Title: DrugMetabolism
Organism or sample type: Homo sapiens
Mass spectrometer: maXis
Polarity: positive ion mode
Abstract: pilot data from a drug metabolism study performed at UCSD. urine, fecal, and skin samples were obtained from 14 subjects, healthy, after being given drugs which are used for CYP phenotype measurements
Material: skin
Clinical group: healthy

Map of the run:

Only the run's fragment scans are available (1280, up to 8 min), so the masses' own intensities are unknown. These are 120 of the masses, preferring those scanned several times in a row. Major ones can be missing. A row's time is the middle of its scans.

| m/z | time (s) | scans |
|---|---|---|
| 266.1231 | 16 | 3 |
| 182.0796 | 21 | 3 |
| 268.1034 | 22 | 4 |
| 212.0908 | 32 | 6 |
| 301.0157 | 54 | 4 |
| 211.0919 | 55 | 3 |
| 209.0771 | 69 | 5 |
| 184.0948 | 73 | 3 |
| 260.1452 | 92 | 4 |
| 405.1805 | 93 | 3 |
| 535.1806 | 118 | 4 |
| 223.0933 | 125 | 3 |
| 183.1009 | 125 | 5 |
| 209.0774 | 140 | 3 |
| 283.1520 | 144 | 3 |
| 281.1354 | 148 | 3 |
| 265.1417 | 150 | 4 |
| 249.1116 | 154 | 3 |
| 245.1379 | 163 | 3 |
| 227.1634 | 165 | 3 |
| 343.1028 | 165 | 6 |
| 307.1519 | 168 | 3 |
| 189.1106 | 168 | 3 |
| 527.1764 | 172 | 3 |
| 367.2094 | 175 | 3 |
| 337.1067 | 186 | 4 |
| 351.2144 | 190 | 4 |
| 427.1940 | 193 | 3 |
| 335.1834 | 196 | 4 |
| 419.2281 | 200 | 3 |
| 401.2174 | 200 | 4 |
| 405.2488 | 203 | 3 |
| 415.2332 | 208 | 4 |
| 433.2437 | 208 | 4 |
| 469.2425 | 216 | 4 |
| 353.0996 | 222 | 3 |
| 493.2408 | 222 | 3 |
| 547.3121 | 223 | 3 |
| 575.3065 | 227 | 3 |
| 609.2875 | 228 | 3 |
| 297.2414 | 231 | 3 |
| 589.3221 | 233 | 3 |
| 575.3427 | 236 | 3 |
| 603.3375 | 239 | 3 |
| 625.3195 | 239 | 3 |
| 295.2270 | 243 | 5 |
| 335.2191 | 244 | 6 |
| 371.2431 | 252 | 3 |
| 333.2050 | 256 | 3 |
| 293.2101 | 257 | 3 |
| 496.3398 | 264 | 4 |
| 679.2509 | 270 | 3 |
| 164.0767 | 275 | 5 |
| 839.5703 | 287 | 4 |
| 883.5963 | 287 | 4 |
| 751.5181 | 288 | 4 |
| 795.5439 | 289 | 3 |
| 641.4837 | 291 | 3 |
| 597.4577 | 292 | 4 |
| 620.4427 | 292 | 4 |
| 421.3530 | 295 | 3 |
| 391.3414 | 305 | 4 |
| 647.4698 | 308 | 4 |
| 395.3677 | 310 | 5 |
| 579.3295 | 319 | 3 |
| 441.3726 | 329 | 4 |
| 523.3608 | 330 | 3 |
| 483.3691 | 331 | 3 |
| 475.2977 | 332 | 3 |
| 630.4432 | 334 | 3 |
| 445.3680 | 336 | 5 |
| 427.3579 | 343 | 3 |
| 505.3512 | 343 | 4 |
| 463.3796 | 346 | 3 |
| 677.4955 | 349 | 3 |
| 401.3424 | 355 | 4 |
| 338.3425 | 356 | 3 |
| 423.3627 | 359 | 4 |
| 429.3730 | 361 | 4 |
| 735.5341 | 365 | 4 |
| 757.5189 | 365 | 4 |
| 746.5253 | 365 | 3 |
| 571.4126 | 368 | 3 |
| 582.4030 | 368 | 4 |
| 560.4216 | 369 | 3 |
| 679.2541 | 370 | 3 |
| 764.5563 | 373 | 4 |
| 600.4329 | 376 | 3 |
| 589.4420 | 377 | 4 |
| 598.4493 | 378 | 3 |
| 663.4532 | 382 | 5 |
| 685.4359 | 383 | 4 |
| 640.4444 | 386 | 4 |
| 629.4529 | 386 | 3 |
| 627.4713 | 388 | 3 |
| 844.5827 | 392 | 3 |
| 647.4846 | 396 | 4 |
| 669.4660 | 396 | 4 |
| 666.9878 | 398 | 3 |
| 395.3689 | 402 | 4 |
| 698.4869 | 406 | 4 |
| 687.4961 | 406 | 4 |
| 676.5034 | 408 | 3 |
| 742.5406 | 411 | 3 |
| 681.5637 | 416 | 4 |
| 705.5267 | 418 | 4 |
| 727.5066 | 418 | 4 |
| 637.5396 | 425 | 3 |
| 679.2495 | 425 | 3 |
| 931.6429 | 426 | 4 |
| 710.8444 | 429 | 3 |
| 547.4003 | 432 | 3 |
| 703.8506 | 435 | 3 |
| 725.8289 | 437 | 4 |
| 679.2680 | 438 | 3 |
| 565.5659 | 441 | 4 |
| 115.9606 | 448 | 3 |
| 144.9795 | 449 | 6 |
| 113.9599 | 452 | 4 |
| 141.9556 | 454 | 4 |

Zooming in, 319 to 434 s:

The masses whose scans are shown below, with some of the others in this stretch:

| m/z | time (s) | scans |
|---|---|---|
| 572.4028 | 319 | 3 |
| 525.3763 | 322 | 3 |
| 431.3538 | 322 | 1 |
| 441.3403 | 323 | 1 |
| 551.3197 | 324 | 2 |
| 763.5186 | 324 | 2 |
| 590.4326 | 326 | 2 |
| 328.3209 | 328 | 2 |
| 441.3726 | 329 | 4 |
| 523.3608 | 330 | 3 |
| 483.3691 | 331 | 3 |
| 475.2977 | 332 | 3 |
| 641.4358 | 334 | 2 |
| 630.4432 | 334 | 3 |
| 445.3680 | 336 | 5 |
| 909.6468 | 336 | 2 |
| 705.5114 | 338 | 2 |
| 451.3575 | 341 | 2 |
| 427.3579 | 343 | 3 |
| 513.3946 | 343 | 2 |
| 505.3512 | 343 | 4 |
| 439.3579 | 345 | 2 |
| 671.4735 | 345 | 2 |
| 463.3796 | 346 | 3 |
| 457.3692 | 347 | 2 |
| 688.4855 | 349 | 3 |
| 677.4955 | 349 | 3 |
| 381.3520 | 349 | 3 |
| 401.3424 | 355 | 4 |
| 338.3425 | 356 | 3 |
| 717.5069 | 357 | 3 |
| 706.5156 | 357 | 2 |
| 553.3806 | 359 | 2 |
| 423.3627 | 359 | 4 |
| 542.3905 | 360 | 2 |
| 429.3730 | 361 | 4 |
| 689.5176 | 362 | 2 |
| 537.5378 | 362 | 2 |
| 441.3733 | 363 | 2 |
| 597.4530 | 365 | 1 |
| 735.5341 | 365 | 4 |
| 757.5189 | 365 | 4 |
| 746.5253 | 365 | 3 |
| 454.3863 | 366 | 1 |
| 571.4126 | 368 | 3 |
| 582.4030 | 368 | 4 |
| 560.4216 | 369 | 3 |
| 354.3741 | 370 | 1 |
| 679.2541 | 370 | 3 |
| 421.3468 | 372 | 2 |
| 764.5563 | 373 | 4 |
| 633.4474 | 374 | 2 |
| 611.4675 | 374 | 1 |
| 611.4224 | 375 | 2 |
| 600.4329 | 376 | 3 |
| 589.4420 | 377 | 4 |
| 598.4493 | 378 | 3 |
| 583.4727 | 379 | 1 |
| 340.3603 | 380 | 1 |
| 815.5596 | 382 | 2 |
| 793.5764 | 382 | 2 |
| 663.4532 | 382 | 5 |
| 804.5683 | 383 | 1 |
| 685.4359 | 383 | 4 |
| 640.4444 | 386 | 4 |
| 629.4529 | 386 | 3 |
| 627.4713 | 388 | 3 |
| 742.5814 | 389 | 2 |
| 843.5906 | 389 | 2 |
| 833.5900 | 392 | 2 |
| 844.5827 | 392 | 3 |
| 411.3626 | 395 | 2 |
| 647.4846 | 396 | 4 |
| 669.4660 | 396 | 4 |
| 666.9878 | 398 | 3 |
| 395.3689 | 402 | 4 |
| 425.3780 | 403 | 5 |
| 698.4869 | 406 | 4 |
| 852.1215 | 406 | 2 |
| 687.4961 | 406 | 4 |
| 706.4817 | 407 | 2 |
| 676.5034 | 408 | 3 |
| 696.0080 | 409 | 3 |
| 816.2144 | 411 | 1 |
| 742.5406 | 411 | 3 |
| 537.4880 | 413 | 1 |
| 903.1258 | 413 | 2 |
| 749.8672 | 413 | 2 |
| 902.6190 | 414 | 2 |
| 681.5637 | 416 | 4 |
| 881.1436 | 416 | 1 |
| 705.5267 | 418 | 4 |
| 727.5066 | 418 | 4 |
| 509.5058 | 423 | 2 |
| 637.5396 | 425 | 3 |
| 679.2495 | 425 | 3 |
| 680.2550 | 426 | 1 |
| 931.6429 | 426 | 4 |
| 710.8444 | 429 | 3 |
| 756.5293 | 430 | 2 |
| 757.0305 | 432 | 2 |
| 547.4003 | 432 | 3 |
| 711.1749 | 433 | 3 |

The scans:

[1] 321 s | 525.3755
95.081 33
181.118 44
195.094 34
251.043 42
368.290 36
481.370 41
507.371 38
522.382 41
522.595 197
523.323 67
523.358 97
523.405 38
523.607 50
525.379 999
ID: Ion formula probably C28H54NaO7+. A better scan would help confirm this.

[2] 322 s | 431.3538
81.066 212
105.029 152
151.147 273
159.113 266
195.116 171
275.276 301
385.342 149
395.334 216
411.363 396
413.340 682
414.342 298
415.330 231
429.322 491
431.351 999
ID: Ion formula probably C28H47O3+. Some main peaks are unassigned, so the spectrum may be mixed.

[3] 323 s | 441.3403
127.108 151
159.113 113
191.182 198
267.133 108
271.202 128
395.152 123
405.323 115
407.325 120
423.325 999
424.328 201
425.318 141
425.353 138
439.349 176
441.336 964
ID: Ion formula probably C29H45O3+. A better scan would help confirm this.

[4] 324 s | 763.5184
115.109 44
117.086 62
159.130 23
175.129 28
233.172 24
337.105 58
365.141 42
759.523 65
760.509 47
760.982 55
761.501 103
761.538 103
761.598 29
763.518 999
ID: Composition C42H77NaO8P+; not identified further. This ion alone may not settle the call.

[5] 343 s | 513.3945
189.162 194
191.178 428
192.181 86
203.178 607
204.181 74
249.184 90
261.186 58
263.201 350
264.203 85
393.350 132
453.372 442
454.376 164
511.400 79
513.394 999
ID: Composition C33H53O4+; not identified further. Class: Prenol lipids.
Peaks:
  513.394: precursor
  453.372: C31H49O2+ (loss of C2H4O2)
  393.350: C29H45+
  263.201: C17H27O2+
  261.186: C17H25O2+
  249.184: C16H25O2+
  203.178: C15H23+
  191.178: C14H23+
  189.162: C14H21+

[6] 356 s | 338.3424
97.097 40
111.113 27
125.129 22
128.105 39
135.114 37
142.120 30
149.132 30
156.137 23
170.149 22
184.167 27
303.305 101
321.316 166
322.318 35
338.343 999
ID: C22H44NO+; most likely C22H43NO as [M+H]+. No structure assigned. Class: Fatty Acyls.
Peaks:
  338.343: precursor
  321.316: C22H41O+ (loss of NH3)
  303.305: C22H39+ (loss of H2O + NH3)
  184.167: C11H22NO+
  156.137: C9H18NO+
  149.132: C11H17+
  142.120: C8H16NO+
  128.105: C7H14NO+

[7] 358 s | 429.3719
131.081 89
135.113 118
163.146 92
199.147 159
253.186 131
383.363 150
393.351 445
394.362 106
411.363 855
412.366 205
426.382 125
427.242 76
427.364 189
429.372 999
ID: Composition C29H49O2+; not identified further.
Peaks:
  429.372: precursor
  411.363: C29H47O+ (loss of H2O)
  393.351: C29H45+ (loss of 2 H2O)
  383.363: C28H47+ (loss of CH2O2)
  199.147: C15H19+
  163.146: C12H19+

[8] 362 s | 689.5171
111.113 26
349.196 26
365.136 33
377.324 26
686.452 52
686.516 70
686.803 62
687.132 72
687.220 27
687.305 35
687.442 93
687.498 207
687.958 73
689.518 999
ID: Ion formula probably C36H74NaO10+. This ion alone may not settle the call.

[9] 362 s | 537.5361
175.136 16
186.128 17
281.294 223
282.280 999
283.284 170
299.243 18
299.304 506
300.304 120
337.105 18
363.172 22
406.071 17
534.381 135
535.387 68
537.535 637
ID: [M+H]+ of C34H68N2O2; a weak lead is N-[2-(hexadecanoylamino)ethyl]hexadecanamide, CCCCCCCCCCCCCCCC(=O)NCCNC(=O)CCCCCCCCCCCCCCC or something close to it. Class: Fatty Acyls.
Peaks:
  537.535: precursor
  299.304: C18H39N2O+
  282.280: C18H36NO+
  281.294: C18H37N2+

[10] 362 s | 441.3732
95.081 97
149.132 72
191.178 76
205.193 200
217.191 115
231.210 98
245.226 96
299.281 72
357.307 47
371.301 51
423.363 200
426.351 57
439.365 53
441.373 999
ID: Composition C30H49O2+; not identified further.
Peaks:
  441.373: precursor
  423.363: C30H47O+ (loss of H2O)
  245.226: C18H29+
  231.210: C17H27+
  205.193: C15H25+
  191.178: C14H23+
  149.132: C11H17+
Ranked candidates:
  soyasapogenol B, CC1(C)CC(O)C2(C)CCC3(C)C(=CCC4C5(C)CCC(O)C(C)(CO)C5CCC43C)C2C1 as [M+H-H2O]+: 7%
  CC(C)=CCCC(C)C1CCC2(C)C3CCC4C(C)(C)C(O)C(O)C(O)C45CC35CCC12C as [M+H-H2O]+: 5%
  CC1(C=O)CCC2(C)CCC3(C)C(=CCC4C5(C)CCC(O)C(C)(C)C5CCC43C)C2C1 as [M+H]+: 4%
  something else: 84%

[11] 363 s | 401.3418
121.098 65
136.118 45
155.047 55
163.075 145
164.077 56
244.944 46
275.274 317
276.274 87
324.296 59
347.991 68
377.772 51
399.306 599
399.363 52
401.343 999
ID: Ion formula probably C27H45O2+. A better scan would help confirm this.

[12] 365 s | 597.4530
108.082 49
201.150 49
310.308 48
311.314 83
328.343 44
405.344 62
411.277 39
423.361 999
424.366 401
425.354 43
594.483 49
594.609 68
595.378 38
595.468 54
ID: C38H61O5+; most likely C38H60O5 as [M+H]+. No structure assigned. A better scan would help confirm this.
Peaks:
  423.361: C30H47O+
Ranked candidates for C38H60O5 [M+H]+:
  C=C(C)C1CCC2(C=O)CCC3(C)C(CCC4C5(C)CCC(OC(=O)CC(C)(C)CC(=O)OC)C(C)(C)C5CCC43C)C12: 15%
  C=C(C)C1CCC2(CC=O)CCC3(C)C(CCC4C5(C)CCC(OC(=O)CC(C)(C)CC(=O)O)C(C)(C)C5CCC43C)C12: 3%
  something else: 82%

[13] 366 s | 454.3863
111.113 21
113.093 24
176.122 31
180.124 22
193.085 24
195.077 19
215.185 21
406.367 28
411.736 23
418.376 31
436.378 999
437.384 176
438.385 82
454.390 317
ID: Ion formula probably C27H52NO4+. A better scan would help confirm this.
Peaks:
  454.390: precursor
  436.378: C27H50NO3+ (loss of H2O)

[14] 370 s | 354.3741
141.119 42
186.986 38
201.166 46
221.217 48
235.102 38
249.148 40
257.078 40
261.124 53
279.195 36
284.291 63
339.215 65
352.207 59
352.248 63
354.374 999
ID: Ion formula probably C23H48NO+. A better scan would help confirm this.

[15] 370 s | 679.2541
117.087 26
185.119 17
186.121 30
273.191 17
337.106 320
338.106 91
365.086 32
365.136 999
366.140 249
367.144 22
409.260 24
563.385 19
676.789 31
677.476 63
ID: No annotation.

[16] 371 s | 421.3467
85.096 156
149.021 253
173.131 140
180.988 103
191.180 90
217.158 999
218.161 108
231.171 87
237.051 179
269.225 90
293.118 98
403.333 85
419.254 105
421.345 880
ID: Ion formula probably C30H45O+.
Peaks:
  421.345: precursor
  403.333: C30H43+ (loss of H2O)
  269.225: C20H29+
  231.171: C16H23O+
  217.158: C15H21O+
  191.180: C14H23+
  173.131: C13H17+

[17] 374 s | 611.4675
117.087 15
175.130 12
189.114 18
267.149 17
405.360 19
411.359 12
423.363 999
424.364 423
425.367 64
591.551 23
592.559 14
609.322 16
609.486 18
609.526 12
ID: C39H63O5+; most likely C39H62O5 as [M+H]+. No structure assigned. Class: Prenol lipids. A better scan would help confirm this.
Peaks:
  423.363: C30H47O+

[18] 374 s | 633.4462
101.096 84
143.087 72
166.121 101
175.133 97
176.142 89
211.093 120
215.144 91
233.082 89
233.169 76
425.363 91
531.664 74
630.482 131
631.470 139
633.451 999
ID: Appears at about the same time as scan 17, and the two masses fit one molecule, C39H62O5, as [M+H]+ there and [M+Na]+ here. The ion is then C39H62NaO5+.

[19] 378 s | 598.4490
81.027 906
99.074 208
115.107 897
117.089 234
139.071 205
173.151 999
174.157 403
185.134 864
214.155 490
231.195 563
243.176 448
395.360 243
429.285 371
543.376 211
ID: Ion formula probably C30H64NO10+. A better scan would help confirm this.

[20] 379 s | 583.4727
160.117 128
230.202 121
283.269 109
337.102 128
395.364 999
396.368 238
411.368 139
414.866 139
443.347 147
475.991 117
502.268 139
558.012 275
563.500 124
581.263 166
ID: Ion formula probably C38H63O4+. A better scan would help confirm this.

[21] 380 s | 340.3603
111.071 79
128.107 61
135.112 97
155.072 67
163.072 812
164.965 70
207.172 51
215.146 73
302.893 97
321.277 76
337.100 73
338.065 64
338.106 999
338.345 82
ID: Ion formula probably C22H46NO+. A better scan would help confirm this. Some main peaks are unassigned, so the spectrum may be mixed.

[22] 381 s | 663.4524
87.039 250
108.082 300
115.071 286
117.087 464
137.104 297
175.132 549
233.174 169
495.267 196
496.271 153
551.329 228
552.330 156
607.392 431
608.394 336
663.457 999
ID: Composition C42H64O4P+; not identified further. A better scan would help confirm this.

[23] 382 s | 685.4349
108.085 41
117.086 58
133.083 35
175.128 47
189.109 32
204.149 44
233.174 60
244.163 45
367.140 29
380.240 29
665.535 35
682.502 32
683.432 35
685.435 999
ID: Composition C42H63NaO4P+; not identified further. This ion alone may not settle the call.

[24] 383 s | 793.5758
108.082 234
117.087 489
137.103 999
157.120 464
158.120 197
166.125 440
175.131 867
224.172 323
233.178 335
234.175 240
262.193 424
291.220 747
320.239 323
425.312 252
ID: Ion formula probably C46H82O8P+. This ion alone may not settle the call.

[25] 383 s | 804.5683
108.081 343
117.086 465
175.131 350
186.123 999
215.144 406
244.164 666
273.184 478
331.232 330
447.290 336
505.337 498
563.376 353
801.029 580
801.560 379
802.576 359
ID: Ion formula probably C45H79N3O7P+. This ion alone may not settle the call.
Peaks:
  563.376: C28H56N2O7P+
  273.184: C18H25O2+
  244.164: C11H22N3O3+
  215.144: C15H19O+
  186.123: C8H16N3O2+
  175.131: C9H19O3+
  108.081: C7H10N+

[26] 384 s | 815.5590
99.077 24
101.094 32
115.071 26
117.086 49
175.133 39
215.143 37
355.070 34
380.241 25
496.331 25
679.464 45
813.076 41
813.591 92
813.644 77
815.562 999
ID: Ion formula probably C46H81NaO8P+. This ion alone may not settle the call.

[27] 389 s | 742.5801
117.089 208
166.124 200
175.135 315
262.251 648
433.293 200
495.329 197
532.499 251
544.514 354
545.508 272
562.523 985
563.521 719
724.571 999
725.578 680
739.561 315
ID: Likely the lipid HexCer 36:2;O3 (C42H79NO9, [M+H]+).
Peaks:
  724.571: C42H78NO8+ (loss of H2O)
  563.521: C40H67O+
  262.251: C18H32N+
  117.089: C6H13O2+

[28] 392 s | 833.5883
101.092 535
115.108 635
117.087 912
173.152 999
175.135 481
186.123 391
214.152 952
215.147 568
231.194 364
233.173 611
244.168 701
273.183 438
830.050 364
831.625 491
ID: Tentatively the lipid PC 40:7 (C48H82NO8P, [M+H]+). What was isolated is the M+1 isotope of that ion.

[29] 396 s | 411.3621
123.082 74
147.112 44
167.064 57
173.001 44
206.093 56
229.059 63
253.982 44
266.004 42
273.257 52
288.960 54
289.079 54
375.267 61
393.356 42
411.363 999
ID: Ion formula probably C29H47O+. A better scan would help confirm this.

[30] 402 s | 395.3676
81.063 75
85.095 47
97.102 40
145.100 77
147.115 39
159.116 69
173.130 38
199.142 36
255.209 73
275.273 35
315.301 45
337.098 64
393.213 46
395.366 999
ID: Ion formula probably C29H47+. A better scan would help confirm this.

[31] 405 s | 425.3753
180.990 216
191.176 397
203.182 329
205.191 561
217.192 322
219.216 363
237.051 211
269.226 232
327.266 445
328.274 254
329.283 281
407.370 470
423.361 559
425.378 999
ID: Ion formula probably C30H49O+.

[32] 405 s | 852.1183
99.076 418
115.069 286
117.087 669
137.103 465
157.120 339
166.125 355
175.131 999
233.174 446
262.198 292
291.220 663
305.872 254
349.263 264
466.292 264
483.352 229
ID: Not annotated.

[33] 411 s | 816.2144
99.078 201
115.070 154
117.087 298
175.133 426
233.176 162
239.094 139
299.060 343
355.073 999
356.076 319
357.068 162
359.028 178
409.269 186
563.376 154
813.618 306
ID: Likely siloxane background ion. A better scan would help confirm this.

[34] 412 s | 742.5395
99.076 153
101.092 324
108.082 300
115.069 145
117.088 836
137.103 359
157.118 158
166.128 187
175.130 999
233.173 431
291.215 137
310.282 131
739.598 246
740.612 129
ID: By mass alone: 108.082 C7H10N+.

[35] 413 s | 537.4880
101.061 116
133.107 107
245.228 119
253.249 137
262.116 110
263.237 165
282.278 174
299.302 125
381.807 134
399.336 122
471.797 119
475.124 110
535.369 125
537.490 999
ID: Ion formula probably C34H65O4+. This ion alone may not settle the call.

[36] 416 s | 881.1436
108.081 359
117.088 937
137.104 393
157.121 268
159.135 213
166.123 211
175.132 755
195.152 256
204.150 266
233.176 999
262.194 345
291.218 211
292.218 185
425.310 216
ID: By mass alone: 108.081 C7H10N+.

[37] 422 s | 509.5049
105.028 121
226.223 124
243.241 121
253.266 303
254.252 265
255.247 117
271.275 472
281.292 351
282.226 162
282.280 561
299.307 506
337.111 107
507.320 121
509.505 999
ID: Composition C32H65N2O2+; not identified further. A better scan would help confirm this.

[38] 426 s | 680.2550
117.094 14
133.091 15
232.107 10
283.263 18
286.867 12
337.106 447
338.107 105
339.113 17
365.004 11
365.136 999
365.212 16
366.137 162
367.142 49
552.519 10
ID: Ranked ion formulas (unconfirmed): C32H42NO15+, score 0.28.

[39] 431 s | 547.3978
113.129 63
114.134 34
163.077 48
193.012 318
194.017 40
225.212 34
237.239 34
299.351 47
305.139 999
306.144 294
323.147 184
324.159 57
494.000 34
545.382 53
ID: C33H55O6+; most likely C33H54O6 as [M+H]+. No structure assigned. Class: Benzene and substituted derivatives.
Peaks:
  323.147: C17H23O6+
  305.139: C17H21O5+
  193.012: C9H5O5+

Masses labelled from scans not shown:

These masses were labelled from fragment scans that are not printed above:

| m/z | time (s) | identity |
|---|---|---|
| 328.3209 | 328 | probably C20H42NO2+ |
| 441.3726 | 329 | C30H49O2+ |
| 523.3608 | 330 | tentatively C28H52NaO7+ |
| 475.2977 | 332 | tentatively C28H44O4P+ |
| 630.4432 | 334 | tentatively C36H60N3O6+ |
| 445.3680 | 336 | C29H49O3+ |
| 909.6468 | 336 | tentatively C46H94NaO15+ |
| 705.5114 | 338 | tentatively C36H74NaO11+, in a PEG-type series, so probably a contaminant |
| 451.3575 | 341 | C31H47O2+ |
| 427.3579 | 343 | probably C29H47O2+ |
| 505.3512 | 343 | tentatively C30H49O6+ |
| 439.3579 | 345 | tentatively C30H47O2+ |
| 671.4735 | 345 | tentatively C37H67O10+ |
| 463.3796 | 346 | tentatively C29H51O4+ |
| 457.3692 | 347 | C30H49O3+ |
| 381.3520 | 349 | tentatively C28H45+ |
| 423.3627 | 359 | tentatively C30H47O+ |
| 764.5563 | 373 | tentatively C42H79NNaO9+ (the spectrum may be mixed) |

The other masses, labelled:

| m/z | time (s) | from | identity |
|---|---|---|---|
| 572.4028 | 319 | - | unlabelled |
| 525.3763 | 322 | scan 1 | tentatively C28H54NaO7+ |
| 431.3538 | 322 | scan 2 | tentatively C28H47O3+ (the spectrum may be mixed) |
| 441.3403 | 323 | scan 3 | tentatively C29H45O3+ |
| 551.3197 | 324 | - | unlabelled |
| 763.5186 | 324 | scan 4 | probably C42H77NaO8P+ |
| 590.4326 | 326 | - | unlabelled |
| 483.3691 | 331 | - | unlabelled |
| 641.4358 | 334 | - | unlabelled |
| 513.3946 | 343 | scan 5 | C33H53O4+ |
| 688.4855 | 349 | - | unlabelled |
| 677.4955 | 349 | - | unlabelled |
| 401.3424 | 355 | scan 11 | tentatively C27H45O2+ |
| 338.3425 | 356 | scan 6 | probably C22H43NO [M+H]+ |
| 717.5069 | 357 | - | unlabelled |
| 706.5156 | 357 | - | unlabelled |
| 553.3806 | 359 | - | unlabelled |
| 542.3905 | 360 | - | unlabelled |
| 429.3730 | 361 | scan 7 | C29H49O2+ |
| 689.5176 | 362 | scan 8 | tentatively C36H74NaO10+ |
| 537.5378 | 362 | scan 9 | tentatively N-[2-(hexadecanoylamino)ethyl]hexadecanamide or an isomer, C34H68N2O2 [M+H]+, usually a lab contaminant |
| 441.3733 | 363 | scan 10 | C30H49O2+ |
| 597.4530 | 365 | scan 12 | probably C38H60O5 [M+H]+ |
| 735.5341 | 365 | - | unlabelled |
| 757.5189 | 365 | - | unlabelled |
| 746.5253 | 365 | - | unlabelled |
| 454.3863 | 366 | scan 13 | tentatively C27H52NO4+ |
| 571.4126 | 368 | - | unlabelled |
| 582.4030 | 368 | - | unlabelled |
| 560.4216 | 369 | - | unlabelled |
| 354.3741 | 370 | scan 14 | tentatively C23H48NO+ |
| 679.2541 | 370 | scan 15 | unlabelled |
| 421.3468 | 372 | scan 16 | tentatively C30H45O+ |
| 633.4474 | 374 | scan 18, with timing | probably [M+Na]+ of the molecule that gives 611.4675 (C39H62O5) |
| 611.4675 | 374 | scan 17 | probably C39H62O5 [M+H]+ |
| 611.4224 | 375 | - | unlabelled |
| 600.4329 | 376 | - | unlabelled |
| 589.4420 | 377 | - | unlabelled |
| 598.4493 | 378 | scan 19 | tentatively C30H64NO10+ |
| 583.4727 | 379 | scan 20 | tentatively C38H63O4+ |
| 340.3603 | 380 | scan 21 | tentatively C22H46NO+ (the spectrum may be mixed) |
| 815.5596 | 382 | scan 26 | tentatively C46H81NaO8P+ |
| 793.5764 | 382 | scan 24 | tentatively C46H82O8P+ |
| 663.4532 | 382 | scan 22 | probably C42H64O4P+ |
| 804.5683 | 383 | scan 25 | tentatively C45H79N3O7P+ |
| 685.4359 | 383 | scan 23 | probably C42H63NaO4P+ |
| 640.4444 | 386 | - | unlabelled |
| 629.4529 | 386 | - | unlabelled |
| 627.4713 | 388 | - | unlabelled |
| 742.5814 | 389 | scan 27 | likely HexCer 36:2;O3, C42H79NO9 [M+H]+ |
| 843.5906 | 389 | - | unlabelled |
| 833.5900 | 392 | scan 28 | perhaps an isotope peak of C48H83NO8P+ |
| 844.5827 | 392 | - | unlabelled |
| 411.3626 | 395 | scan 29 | tentatively C29H47O+ |
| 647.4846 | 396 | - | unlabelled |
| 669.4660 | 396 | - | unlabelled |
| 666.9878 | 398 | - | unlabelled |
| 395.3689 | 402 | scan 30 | tentatively C29H47+ |
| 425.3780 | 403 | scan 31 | tentatively C30H49O+ |
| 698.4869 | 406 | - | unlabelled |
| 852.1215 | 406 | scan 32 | unlabelled |
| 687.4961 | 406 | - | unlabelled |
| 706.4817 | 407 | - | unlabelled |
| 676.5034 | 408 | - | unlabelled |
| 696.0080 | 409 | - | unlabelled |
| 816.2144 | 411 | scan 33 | probably a siloxane background ion |
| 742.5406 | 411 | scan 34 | unlabelled |
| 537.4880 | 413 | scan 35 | tentatively C34H65O4+ |
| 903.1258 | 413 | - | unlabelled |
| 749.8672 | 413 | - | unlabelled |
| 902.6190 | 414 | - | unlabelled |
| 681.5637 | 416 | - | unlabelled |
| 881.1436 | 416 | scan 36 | unlabelled |
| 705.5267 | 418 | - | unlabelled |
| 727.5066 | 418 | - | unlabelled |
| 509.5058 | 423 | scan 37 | probably C32H65N2O2+ |
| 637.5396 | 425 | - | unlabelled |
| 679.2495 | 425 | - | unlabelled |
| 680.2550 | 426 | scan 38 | unlabelled |
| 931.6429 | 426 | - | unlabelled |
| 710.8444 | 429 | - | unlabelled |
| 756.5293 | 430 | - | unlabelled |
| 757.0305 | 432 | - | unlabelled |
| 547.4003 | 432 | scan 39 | probably C33H54O6 [M+H]+ |
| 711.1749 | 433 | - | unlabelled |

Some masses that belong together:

- At 374 s, 2 masses probably come from one molecule, C39H62O5: 611.4675 [M+H]+ and 633.4474 [M+Na]+.